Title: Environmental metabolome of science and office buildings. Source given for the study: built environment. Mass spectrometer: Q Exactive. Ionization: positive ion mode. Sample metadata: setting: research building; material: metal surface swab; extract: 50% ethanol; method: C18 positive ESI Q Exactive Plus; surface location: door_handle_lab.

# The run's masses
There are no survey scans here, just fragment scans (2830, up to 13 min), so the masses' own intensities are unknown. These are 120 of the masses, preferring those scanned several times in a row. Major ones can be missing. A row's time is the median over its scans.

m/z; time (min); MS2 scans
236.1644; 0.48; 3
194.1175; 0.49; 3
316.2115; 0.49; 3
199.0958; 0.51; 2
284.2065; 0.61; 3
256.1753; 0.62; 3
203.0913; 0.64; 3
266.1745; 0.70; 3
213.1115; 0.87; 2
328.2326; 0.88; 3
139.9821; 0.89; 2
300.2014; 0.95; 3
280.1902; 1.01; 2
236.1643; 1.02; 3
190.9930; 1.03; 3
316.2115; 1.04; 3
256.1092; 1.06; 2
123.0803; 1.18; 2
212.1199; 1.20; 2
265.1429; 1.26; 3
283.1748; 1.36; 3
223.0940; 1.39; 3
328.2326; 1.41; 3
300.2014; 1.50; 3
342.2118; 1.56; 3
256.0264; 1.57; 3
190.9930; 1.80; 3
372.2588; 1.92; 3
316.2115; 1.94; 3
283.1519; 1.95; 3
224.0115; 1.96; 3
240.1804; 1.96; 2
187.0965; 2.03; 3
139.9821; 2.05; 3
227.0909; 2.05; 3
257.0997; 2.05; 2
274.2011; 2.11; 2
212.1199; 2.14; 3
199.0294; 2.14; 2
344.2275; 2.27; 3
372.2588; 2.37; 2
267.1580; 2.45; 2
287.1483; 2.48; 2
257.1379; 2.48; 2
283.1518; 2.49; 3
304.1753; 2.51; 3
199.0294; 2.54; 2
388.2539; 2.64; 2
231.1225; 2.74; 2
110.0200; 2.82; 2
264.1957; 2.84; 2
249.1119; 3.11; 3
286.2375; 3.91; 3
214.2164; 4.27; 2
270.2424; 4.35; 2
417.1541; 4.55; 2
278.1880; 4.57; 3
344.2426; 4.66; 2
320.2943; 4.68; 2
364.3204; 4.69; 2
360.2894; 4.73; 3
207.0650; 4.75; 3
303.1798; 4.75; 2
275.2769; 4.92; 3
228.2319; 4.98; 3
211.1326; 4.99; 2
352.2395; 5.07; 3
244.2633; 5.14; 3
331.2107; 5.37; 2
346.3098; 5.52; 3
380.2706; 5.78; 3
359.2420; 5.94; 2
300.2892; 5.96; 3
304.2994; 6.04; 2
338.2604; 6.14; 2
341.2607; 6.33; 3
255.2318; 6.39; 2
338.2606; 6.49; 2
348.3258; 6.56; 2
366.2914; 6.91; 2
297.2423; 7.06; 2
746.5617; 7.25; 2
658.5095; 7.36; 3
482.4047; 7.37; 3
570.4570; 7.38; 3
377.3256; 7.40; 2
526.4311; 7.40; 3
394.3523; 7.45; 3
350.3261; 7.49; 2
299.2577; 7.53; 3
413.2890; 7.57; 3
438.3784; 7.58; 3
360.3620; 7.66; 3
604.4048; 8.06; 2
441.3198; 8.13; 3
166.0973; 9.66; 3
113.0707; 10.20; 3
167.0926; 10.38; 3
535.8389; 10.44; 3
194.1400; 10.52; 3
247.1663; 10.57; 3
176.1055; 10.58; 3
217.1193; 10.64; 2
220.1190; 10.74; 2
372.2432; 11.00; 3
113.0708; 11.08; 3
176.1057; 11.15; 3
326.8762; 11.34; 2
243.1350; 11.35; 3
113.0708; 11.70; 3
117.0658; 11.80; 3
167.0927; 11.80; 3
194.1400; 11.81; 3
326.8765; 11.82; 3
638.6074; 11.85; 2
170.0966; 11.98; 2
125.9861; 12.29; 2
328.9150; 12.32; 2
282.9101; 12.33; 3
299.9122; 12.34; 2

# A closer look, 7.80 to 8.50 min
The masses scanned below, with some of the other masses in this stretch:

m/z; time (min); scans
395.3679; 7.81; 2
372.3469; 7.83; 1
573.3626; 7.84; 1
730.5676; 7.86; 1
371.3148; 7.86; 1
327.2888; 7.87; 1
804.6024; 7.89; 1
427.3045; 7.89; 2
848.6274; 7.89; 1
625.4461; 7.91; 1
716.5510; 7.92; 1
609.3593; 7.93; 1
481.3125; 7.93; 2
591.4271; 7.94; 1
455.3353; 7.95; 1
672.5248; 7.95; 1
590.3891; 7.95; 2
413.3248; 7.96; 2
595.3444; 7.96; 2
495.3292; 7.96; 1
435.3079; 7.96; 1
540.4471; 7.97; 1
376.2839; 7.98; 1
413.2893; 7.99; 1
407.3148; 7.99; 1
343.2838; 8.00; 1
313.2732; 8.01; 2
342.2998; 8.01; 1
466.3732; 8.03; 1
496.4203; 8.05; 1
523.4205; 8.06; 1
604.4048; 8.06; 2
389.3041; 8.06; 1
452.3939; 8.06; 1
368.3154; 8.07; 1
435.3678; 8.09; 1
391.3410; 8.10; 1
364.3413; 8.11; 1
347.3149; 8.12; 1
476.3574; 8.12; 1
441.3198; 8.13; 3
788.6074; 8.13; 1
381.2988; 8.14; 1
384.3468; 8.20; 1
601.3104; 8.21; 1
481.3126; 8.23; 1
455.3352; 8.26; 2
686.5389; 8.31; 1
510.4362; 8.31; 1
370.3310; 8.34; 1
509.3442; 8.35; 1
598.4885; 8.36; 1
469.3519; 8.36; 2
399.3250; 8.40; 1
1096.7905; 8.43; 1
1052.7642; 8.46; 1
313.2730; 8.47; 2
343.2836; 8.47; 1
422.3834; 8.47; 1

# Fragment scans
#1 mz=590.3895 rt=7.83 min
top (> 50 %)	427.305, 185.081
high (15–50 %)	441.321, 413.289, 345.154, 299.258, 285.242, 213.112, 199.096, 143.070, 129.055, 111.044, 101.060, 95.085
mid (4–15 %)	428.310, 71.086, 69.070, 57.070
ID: Ion formula probably C30H56NO10+.
Peaks: 57.070 = C4H9+; 69.070 = C5H9+; 71.086 = C5H11+; 95.085 = C7H11+; 101.060 = C5H9O2+; 111.044 = C6H7O2+; 129.055 = C6H9O3+; 143.070 = C7H11O3+; 185.081 = C9H13O4+; 199.096 = C10H15O4+; 213.112 = C11H17O4+; 285.242 = C17H33O3+; 299.258 = C18H35O3+; 345.154 = C16H25O8+; 413.289 = C23H41O6+; 427.305 = C24H43O6+; 441.321 = C25H45O6+

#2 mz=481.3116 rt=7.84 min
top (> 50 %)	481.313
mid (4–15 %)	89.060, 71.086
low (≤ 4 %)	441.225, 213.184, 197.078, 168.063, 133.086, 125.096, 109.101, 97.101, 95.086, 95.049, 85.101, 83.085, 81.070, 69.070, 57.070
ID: Ion formula probably C25H46NaO7+. Confidence 0.77.
Peaks: 57.070 = C4H9+; 69.070 = C5H9+; 71.086 = C5H11+; 81.070 = C6H9+; 83.085 = C6H11+; 85.101 = C6H13+; 95.049 = C6H7O+; 95.086 = C7H11+; 97.101 = C7H13+; 109.101 = C8H13+; 125.096 = C8H13O+; 197.078 = C8H14NaO4+; 213.184 = C13H25O2+; 481.313 = precursor

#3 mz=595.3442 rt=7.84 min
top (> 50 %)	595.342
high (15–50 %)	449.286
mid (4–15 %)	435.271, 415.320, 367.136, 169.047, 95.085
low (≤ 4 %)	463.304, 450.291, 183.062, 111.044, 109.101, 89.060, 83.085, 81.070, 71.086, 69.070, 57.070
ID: Ion formula probably C30H52NaO10+.
Peaks: 57.070 = C4H9+; 69.070 = C5H9+; 71.086 = C5H11+; 81.070 = C6H9+; 83.085 = C6H11+; 89.060 = C4H9O2+; 95.085 = C7H11+; 109.101 = C8H13+; 111.044 = C6H7O2+; 169.047 = C6H10NaO4+; 183.062 = C7H12NaO4+; 367.136 = C16H24NaO8+; 415.320 = C27H43O3+; 435.271 = C23H40NaO6+; 449.286 = C24H42NaO6+; 595.342 = precursor

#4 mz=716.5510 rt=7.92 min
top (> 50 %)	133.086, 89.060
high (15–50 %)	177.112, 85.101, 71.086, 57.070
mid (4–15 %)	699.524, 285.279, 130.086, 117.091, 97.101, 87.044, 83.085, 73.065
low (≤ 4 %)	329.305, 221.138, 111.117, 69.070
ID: Tentatively CCCCCCCCCCCCCCOCCOCCOCCOCCOCCOCCOCCOCCOCCOCCOCCO or a related isomer (C36H74O12, [M+NH4]+). Confidence 0.56. Class: Organooxygen compounds.
Peaks: 57.070 = C4H9+; 71.086 = C5H11+; 73.065 = C4H9O+; 83.085 = C6H11+; 85.101 = C6H13+; 87.044 = C4H7O2+; 89.060 = C4H9O2+; 97.101 = C7H13+; 117.091 = C6H13O2+; 133.086 = C6H13O3+; 177.112 = C8H17O4+; 285.279 = C18H37O2+; 699.524 = C36H75O12+ (loss of NH3)

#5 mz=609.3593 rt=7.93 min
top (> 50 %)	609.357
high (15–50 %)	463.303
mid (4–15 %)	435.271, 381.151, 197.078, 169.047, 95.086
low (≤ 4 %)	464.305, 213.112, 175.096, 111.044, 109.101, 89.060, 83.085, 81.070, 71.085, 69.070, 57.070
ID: Ion formula probably C31H54NaO10+.
Peaks: 57.070 = C4H9+; 69.070 = C5H9+; 71.085 = C5H11+; 81.070 = C6H9+; 83.085 = C6H11+; 89.060 = C4H9O2+; 95.086 = C7H11+; 109.101 = C8H13+; 111.044 = C6H7O2+; 169.047 = C6H10NaO4+; 175.096 = C8H15O4+; 197.078 = C8H14NaO4+; 213.112 = C11H17O4+; 381.151 = C17H26NaO8+; 435.271 = C23H40NaO6+; 463.303 = C25H44NaO6+; 609.357 = precursor

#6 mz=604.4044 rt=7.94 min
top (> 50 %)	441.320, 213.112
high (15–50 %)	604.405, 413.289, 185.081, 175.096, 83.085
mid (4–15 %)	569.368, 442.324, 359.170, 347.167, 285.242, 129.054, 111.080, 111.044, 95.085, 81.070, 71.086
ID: Ion formula probably C31H58NO10+.
Peaks: 71.086 = C5H11+; 81.070 = C6H9+; 83.085 = C6H11+; 95.085 = C7H11+; 111.044 = C6H7O2+; 111.080 = C7H11O+; 129.054 = C6H9O3+; 175.096 = C8H15O4+; 185.081 = C9H13O4+; 213.112 = C11H17O4+; 285.242 = C17H33O3+; 359.170 = C17H27O8+; 413.289 = C23H41O6+; 441.320 = C25H45O6+; 569.368 = C31H53O9+ (loss of H2O + NH3); 604.405 = precursor

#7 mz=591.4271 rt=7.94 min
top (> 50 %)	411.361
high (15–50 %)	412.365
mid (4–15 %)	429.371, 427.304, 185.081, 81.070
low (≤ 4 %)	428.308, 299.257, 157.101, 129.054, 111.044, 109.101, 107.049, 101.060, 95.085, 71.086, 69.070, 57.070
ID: Tentatively CCC(CCC(C)C1CCC2C3C(=O)C=C4CC(OC5OC(CO)C(O)C(O)C5O)CCC4(C)C3CCC12C)C(C)C or a related isomer (C35H58O7, [M+H]+). Confidence 0.66. Class: Steroids and steroid derivatives.
Peaks: 81.070 = C6H9+; 185.081 = C9H13O4+; 411.361 = C29H47O+; 427.304 = C24H43O6+; 429.371 = C29H49O2+

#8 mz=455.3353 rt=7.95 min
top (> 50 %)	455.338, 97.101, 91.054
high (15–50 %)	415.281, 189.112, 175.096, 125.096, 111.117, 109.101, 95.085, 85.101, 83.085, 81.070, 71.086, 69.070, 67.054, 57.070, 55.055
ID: Tentative formulas, best first: C26H47O6+, score 0.51. The first would be C26H46O6 as [M+H]+. Assuming C26H47O6+: assigned product ions: 189.112 C9H17O4+, 175.096 C8H15O4+, 125.096 C8H13O+, 111.117 C8H15+, 109.101 C8H13+, 97.101 C7H13+, 95.085 C7H11+, 91.054 C7H7+, 85.101 C6H13+, 83.085 C6H11+, 81.070 C6H9+, 71.086 C5H11+, 69.070 C5H9+, 67.054 C5H7+, 57.070 C4H9+, 55.055 C4H7+. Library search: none. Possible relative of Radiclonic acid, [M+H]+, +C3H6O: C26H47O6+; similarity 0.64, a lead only.

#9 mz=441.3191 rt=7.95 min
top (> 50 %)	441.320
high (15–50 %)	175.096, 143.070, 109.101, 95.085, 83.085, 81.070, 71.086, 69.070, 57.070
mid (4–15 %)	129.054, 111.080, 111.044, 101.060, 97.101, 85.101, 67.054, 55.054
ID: Ion formula probably C25H45O6+.
Peaks: 55.054 = C4H7+; 57.070 = C4H9+; 67.054 = C5H7+; 69.070 = C5H9+; 71.086 = C5H11+; 81.070 = C6H9+; 83.085 = C6H11+; 85.101 = C6H13+; 95.085 = C7H11+; 97.101 = C7H13+; 101.060 = C5H9O2+; 109.101 = C8H13+; 111.044 = C6H7O2+; 111.080 = C7H11O+; 129.054 = C6H9O3+; 143.070 = C7H11O3+; 175.096 = C8H15O4+; 441.320 = precursor

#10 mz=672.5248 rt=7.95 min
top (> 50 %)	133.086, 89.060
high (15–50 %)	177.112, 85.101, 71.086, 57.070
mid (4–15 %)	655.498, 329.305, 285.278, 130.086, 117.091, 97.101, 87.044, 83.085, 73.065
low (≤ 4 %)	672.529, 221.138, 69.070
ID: Tentatively CCCCCCCCCCCCCCOCCOCCOCCOCCOCCOCCOCCOCCOCCOCCO or a related isomer (C34H70O11, [M+NH4]+). Confidence 0.59. Class: Organooxygen compounds.
Peaks: 57.070 = C4H9+; 71.086 = C5H11+; 73.065 = C4H9O+; 83.085 = C6H11+; 85.101 = C6H13+; 87.044 = C4H7O2+; 89.060 = C4H9O2+; 97.101 = C7H13+; 117.091 = C6H13O2+; 133.086 = C6H13O3+; 177.112 = C8H17O4+; 285.278 = C18H37O2+; 329.305 = C20H41O3+; 655.498 = C34H71O11+ (loss of NH3); 672.529 = precursor

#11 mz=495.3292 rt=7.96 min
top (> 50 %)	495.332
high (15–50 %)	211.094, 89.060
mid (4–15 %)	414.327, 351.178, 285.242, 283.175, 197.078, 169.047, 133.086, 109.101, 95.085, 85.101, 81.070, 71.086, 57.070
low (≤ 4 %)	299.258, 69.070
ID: Ion formula probably C26H48NaO7+.
Peaks: 57.070 = C4H9+; 69.070 = C5H9+; 71.086 = C5H11+; 81.070 = C6H9+; 85.101 = C6H13+; 95.085 = C7H11+; 109.101 = C8H13+; 169.047 = C6H10NaO4+; 197.078 = C8H14NaO4+; 211.094 = C9H16NaO4+; 283.175 = C12H27O7+; 285.242 = C17H33O3+; 299.258 = C18H35O3+; 351.178 = C17H28NaO6+; 495.332 = precursor

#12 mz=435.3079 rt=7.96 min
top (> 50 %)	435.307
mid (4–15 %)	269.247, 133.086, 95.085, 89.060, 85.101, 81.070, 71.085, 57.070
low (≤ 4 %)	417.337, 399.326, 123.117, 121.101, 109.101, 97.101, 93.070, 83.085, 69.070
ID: Ion formula probably C24H44NaO5+.
Peaks: 57.070 = C4H9+; 69.070 = C5H9+; 71.085 = C5H11+; 81.070 = C6H9+; 83.085 = C6H11+; 85.101 = C6H13+; 93.070 = C7H9+; 95.085 = C7H11+; 97.101 = C7H13+; 109.101 = C8H13+; 121.101 = C9H13+; 123.117 = C9H15+; 269.247 = C17H33O2+; 435.307 = precursor

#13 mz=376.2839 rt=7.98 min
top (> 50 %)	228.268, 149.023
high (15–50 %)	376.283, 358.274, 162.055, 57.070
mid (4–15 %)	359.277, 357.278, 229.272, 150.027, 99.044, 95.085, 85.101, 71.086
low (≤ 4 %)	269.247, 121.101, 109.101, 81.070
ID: The ion is C23H38NO3+. Confidence 0.99. Class: Benzene and substituted derivatives.
Peaks: 57.070 = C4H9+; 71.086 = C5H11+; 85.101 = C6H13+; 95.085 = C7H11+; 99.044 = C5H7O2+; 149.023 = C8H5O3+; 162.055 = C9H8NO2+; 228.268 = C15H34N+; 358.274 = C23H36NO2+ (loss of H2O); 376.283 = precursor

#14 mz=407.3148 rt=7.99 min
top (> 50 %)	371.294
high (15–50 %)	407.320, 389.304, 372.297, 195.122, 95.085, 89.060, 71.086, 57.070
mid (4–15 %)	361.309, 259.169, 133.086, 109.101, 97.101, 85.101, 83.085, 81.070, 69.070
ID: Ion C25H43O4+, likely [M+H]+ of C25H42O4; structure open. Confidence 0.76.
Peaks: 57.070 = C4H9+; 69.070 = C5H9+; 71.086 = C5H11+; 81.070 = C6H9+; 83.085 = C6H11+; 85.101 = C6H13+; 95.085 = C7H11+; 97.101 = C7H13+; 109.101 = C8H13+; 361.309 = C24H41O2+ (loss of CH2O2); 371.294 = C25H39O2+ (loss of 2 H2O); 389.304 = C25H41O3+ (loss of H2O)

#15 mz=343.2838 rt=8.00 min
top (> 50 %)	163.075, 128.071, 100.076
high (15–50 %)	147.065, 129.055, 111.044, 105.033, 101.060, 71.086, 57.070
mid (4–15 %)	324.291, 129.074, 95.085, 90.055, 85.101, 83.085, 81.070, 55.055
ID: Ion formula probably C20H39O4+. The call may need more than this one scan. Confidence 0.63.
Peaks: 55.055 = C4H7+; 57.070 = C4H9+; 71.086 = C5H11+; 81.070 = C6H9+; 83.085 = C6H11+; 85.101 = C6H13+; 95.085 = C7H11+; 101.060 = C5H9O2+; 105.033 = C7H5O+; 111.044 = C6H7O2+; 129.055 = C6H9O3+; 147.065 = C6H11O4+

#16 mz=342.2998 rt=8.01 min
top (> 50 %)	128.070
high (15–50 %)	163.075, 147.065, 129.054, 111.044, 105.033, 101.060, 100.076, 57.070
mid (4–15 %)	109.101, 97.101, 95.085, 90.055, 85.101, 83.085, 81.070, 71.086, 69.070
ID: Ion C20H40NO3+, likely [M+H]+ of C20H39NO3; structure open. Confidence 0.94. Class: Fatty Acyls.
Candidates for C20H39NO3 [M+H]+, with the chance of each: CCCCCCCCCCCCCCOC(=O)CCCCC(N)=O (in silico): 0.07; CCCCCCCCCCCCCCNC(=O)CCCCC(=O)O (in silico): 0.03; something else: 0.90
Peaks: 57.070 = C4H9+; 69.070 = C5H9+; 71.086 = C5H11+; 81.070 = C6H9+; 83.085 = C6H11+; 85.101 = C6H13+; 90.055 = C3H8NO2+; 95.085 = C7H11+; 97.101 = C7H13+; 100.076 = C5H10NO+; 101.060 = C5H9O2+; 105.033 = C7H5O+; 109.101 = C8H13+; 111.044 = C6H7O2+; 128.070 = C6H10NO2+; 129.054 = C6H9O3+

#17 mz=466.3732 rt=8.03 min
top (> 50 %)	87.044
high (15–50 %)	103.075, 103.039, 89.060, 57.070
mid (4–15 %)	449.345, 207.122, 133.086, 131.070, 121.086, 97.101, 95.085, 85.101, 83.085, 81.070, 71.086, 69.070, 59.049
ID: Ion formula probably C24H52NO7+. Confidence 0.64.
Candidates for C24H48O7 [M+NH4]+, with the chance of each: CCCCCCCCCCCCCCOCCOCCOCCOCCOCC(=O)O: 0.26; CCCCCCCCCCCCOCCOCCOCCOCCOCCOC(C)=O: 0.05; something else: 0.69
Peaks: 57.070 = C4H9+; 59.049 = C3H7O+; 69.070 = C5H9+; 71.086 = C5H11+; 81.070 = C6H9+; 83.085 = C6H11+; 85.101 = C6H13+; 87.044 = C4H7O2+; 95.085 = C7H11+; 97.101 = C7H13+; 103.039 = C4H7O3+; 103.075 = C5H11O2+; 121.086 = C5H13O3+; 131.070 = C6H11O3+; 207.122 = C9H19O5+

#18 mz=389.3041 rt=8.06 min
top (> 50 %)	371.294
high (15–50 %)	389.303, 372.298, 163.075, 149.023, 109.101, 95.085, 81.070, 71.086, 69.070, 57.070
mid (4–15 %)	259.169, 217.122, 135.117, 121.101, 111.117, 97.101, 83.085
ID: Elutes with scan 14, and the two masses fit one molecule, C25H42O4, as [M+H]+ there and [M+H-H2O]+ here. The ion is then C25H41O3+.
Peaks: 57.070 = C4H9+; 69.070 = C5H9+; 71.086 = C5H11+; 81.070 = C6H9+; 83.085 = C6H11+; 95.085 = C7H11+; 97.101 = C7H13+; 109.101 = C8H13+; 111.117 = C8H15+; 121.101 = C9H13+; 135.117 = C10H15+; 149.023 = C8H5O3+; 163.075 = C10H11O2+; 217.122 = C14H17O2+; 259.169 = C17H23O2+; 371.294 = C25H39O2+ (loss of H2O); 389.303 = precursor

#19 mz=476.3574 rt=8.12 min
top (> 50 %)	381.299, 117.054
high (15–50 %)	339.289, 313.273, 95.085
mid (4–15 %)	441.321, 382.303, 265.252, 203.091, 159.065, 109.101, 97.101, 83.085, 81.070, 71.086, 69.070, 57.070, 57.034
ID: Ion C25H50NO7+, likely [M+NH4]+ of C25H46O7; structure open. Confidence 0.95.
Candidates for C25H46O7 [M+NH4]+, with the chance of each: CCCCCCCCCCCCCCCC(CC(=O)OC(CO)COC(C)=O)OC(C)=O: 0.09; something else: 0.91
Peaks: 57.034 = C3H5O+; 57.070 = C4H9+; 69.070 = C5H9+; 71.086 = C5H11+; 81.070 = C6H9+; 83.085 = C6H11+; 95.085 = C7H11+; 97.101 = C7H13+; 109.101 = C8H13+; 117.054 = C5H9O3+; 159.065 = C7H11O4+; 203.091 = C9H15O5+; 265.252 = C18H33O+; 313.273 = C19H37O3+; 339.289 = C21H39O3+; 381.299 = C23H41O4+; 441.321 = C25H45O6+ (loss of H2O + NH3)

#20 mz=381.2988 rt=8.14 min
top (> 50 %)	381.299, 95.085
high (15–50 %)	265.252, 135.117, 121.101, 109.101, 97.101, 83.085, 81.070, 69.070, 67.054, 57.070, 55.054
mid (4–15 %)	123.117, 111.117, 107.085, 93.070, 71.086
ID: The ion is C23H41O4+. Confidence 1.00. Class: Glycerolipids.
Peaks: 55.054 = C4H7+; 57.070 = C4H9+; 67.054 = C5H7+; 69.070 = C5H9+; 71.086 = C5H11+; 81.070 = C6H9+; 83.085 = C6H11+; 93.070 = C7H9+; 95.085 = C7H11+; 97.101 = C7H13+; 107.085 = C8H11+; 109.101 = C8H13+; 111.117 = C8H15+; 121.101 = C9H13+; 123.117 = C9H15+; 135.117 = C10H15+; 265.252 = C18H33O+; 381.299 = precursor

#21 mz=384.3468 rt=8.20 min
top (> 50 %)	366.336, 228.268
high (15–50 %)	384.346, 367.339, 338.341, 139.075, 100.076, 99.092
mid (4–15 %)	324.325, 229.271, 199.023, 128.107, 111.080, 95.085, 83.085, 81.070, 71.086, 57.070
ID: Ion C23H46NO3+, likely [M+H]+ of C23H45NO3; structure open. Confidence 0.99. Class: Fatty Acyls.
Candidates for C23H45NO3 [M+H]+, with the chance of each: CCCCCCCCCCCCCCCNC(=O)CCCCCCC(=O)O (in silico): 0.13; something else: 0.87
Peaks: 57.070 = C4H9+; 71.086 = C5H11+; 81.070 = C6H9+; 83.085 = C6H11+; 95.085 = C7H11+; 100.076 = C5H10NO+; 111.080 = C7H11O+; 128.107 = C7H14NO+; 139.075 = C8H11O2+; 228.268 = C15H34N+; 324.325 = C21H42NO+ (loss of C2H4O2); 338.341 = C22H44NO+ (loss of CH2O2); 366.336 = C23H44NO2+ (loss of H2O); 384.346 = precursor

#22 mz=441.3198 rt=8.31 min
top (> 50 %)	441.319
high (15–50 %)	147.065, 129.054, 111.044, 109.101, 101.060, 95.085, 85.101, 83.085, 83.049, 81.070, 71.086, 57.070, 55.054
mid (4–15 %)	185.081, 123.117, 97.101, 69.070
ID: Appears at about the same time as scan 19, and the two masses fit one molecule, C25H46O7, as [M+NH4]+ there and [M+H-H2O]+ here. That would make the ion C25H45O6+.
Peaks: 55.054 = C4H7+; 57.070 = C4H9+; 69.070 = C5H9+; 71.086 = C5H11+; 81.070 = C6H9+; 83.049 = C5H7O+; 83.085 = C6H11+; 85.101 = C6H13+; 95.085 = C7H11+; 97.101 = C7H13+; 101.060 = C5H9O2+; 109.101 = C8H13+; 111.044 = C6H7O2+; 123.117 = C9H15+; 129.054 = C6H9O3+; 147.065 = C6H11O4+; 185.081 = C9H13O4+; 441.319 = precursor

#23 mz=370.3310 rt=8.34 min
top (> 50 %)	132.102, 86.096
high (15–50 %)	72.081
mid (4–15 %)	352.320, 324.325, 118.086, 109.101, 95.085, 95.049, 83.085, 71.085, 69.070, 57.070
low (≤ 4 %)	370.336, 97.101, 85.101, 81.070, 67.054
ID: Ion C22H44NO3+, likely [M+H]+ of C22H43NO3; structure open. Confidence 0.97. Class: Carboxylic acids and derivatives.
Peaks: 57.070 = C4H9+; 69.070 = C5H9+; 71.085 = C5H11+; 72.081 = C4H10N+; 83.085 = C6H11+; 86.096 = C5H12N+; 95.049 = C6H7O+; 95.085 = C7H11+; 109.101 = C8H13+; 118.086 = C5H12NO2+; 132.102 = C6H14NO2+; 324.325 = C21H42NO+ (loss of CH2O2); 352.320 = C22H42NO2+ (loss of H2O)

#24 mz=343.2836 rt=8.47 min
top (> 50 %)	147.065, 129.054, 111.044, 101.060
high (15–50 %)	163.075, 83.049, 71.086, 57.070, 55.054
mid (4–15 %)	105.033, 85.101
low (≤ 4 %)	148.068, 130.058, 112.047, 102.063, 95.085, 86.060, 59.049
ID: Ion C20H39O4+, likely [M+H]+ of C20H38O4; structure open. Confidence 0.99. Class: Fatty Acyls.
Candidates for C20H38O4 [M+H]+, with the chance of each: 6-oxo-6-tetradecoxyhexanoic acid, CCCCCCCCCCCCCCOC(=O)CCCCC(=O)O: 0.45; 6-(12-methyltridecoxy)-6-oxohexanoic acid, CC(C)CCCCCCCCCCCOC(=O)CCCCC(=O)O: 0.05; something else: 0.50
Peaks: 55.054 = C4H7+; 57.070 = C4H9+; 71.086 = C5H11+; 83.049 = C5H7O+; 85.101 = C6H13+; 101.060 = C5H9O2+; 105.033 = C7H5O+; 111.044 = C6H7O2+; 129.054 = C6H9O3+; 147.065 = C6H11O4+

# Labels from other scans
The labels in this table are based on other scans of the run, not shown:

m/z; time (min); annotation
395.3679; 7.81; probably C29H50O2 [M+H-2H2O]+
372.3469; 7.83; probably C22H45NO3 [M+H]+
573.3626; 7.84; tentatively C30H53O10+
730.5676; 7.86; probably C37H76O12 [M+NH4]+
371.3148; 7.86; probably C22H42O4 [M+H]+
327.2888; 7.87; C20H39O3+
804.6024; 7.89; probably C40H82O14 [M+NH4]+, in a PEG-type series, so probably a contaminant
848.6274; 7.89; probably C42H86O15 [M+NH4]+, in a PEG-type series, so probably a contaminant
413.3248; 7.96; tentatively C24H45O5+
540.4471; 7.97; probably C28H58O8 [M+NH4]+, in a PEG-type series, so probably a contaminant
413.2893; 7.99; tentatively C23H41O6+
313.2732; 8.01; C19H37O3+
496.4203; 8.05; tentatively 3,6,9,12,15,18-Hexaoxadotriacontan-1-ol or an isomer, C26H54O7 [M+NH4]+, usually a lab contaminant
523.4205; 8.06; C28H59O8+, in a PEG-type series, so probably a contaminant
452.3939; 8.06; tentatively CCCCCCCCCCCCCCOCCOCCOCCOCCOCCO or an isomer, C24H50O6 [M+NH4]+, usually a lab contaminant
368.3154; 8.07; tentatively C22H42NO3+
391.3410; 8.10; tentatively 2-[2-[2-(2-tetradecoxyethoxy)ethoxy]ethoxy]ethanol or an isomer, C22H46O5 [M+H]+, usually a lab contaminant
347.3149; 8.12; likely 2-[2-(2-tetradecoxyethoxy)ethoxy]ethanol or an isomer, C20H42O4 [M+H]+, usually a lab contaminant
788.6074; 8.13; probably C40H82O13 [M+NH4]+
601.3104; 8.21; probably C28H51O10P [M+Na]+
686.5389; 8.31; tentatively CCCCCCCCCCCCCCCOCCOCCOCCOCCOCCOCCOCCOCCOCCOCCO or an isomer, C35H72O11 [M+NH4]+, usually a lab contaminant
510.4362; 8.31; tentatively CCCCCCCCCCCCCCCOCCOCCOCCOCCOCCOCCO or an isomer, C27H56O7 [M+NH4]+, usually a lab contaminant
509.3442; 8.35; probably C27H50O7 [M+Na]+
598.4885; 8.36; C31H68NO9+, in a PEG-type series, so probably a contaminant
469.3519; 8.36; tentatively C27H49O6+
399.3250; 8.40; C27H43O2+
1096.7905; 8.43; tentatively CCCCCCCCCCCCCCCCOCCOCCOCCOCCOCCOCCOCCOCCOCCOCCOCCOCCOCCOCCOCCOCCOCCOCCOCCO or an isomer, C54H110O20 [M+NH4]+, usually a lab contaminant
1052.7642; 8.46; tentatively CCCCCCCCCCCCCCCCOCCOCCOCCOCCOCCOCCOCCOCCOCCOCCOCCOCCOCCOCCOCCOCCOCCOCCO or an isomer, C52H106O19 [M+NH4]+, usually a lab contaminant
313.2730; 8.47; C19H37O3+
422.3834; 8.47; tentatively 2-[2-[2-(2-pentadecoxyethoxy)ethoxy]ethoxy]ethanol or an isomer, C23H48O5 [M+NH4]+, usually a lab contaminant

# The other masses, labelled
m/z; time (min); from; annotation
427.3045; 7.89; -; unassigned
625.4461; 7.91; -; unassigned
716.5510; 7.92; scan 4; tentatively CCCCCCCCCCCCCCOCCOCCOCCOCCOCCOCCOCCOCCOCCOCCOCCO or an isomer, C36H74O12 [M+NH4]+, usually a lab contaminant
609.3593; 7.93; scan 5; tentatively C31H54NaO10+
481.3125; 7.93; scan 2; tentatively C25H46NaO7+
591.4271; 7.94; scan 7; tentatively CCC(CCC(C)C1CCC2C3C(=O)C=C4CC(OC5OC(CO)C(O)C(O)C5O)CCC4(C)C3CCC12C)C(C)C or an isomer, C35H58O7 [M+H]+
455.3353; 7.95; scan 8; unassigned
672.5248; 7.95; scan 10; tentatively CCCCCCCCCCCCCCOCCOCCOCCOCCOCCOCCOCCOCCOCCOCCO or an isomer, C34H70O11 [M+NH4]+, usually a lab contaminant
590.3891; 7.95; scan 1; tentatively C30H56NO10+
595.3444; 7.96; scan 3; tentatively C30H52NaO10+
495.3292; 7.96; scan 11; tentatively C26H48NaO7+
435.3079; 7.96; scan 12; tentatively C24H44NaO5+
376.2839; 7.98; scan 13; C23H38NO3+
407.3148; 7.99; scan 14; probably C25H42O4 [M+H]+
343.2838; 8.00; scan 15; tentatively C20H39O4+
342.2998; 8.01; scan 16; probably C20H39NO3 [M+H]+
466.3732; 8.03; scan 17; tentatively C24H52NO7+
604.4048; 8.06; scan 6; tentatively C31H58NO10+
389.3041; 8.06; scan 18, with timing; probably [M+H-H2O]+ of the molecule that gives 407.3148 (C25H42O4)
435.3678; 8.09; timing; probably [M+H]+ of the molecule that gives 452.3939 (tentatively CCCCCCCCCCCCCCOCCOCCOCCOCCOCCO or an isomer), usually a lab contaminant
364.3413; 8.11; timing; probably [M+NH4]+ of the molecule that gives 347.3149 (likely 2-[2-(2-tetradecoxyethoxy)ethoxy]ethanol or an isomer), usually a lab contaminant
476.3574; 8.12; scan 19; probably C25H46O7 [M+NH4]+
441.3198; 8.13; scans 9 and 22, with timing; probably [M+H-H2O]+ of the molecule that gives 476.3574 (C25H46O7)
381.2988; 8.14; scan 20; C23H41O4+
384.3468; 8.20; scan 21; probably C23H45NO3 [M+H]+
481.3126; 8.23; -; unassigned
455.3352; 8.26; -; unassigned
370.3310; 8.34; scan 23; probably C22H43NO3 [M+H]+
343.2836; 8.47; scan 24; probably C20H38O4 [M+H]+

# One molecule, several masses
- At 7.99 min, 2 masses probably come from one molecule, C25H42O4: 407.3148 [M+H]+ and 389.3041 [M+H-H2O]+.
- At 8.06 min, 2 masses probably come from one molecule, tentatively CCCCCCCCCCCCCCOCCOCCOCCOCCOCCO or an isomer (C24H50O6), usually a lab contaminant: 452.3939 [M+NH4]+ and 435.3678 [M+H]+.
- At 8.12 min, 2 masses probably come from one molecule, likely 2-[2-(2-tetradecoxyethoxy)ethoxy]ethanol or an isomer (C20H42O4), usually a lab contaminant: 347.3149 [M+H]+ and 364.3413 [M+NH4]+.
- At 8.12 min, 2 masses probably come from one molecule, C25H46O7: 476.3574 [M+NH4]+ and 441.3198 [M+H-H2O]+.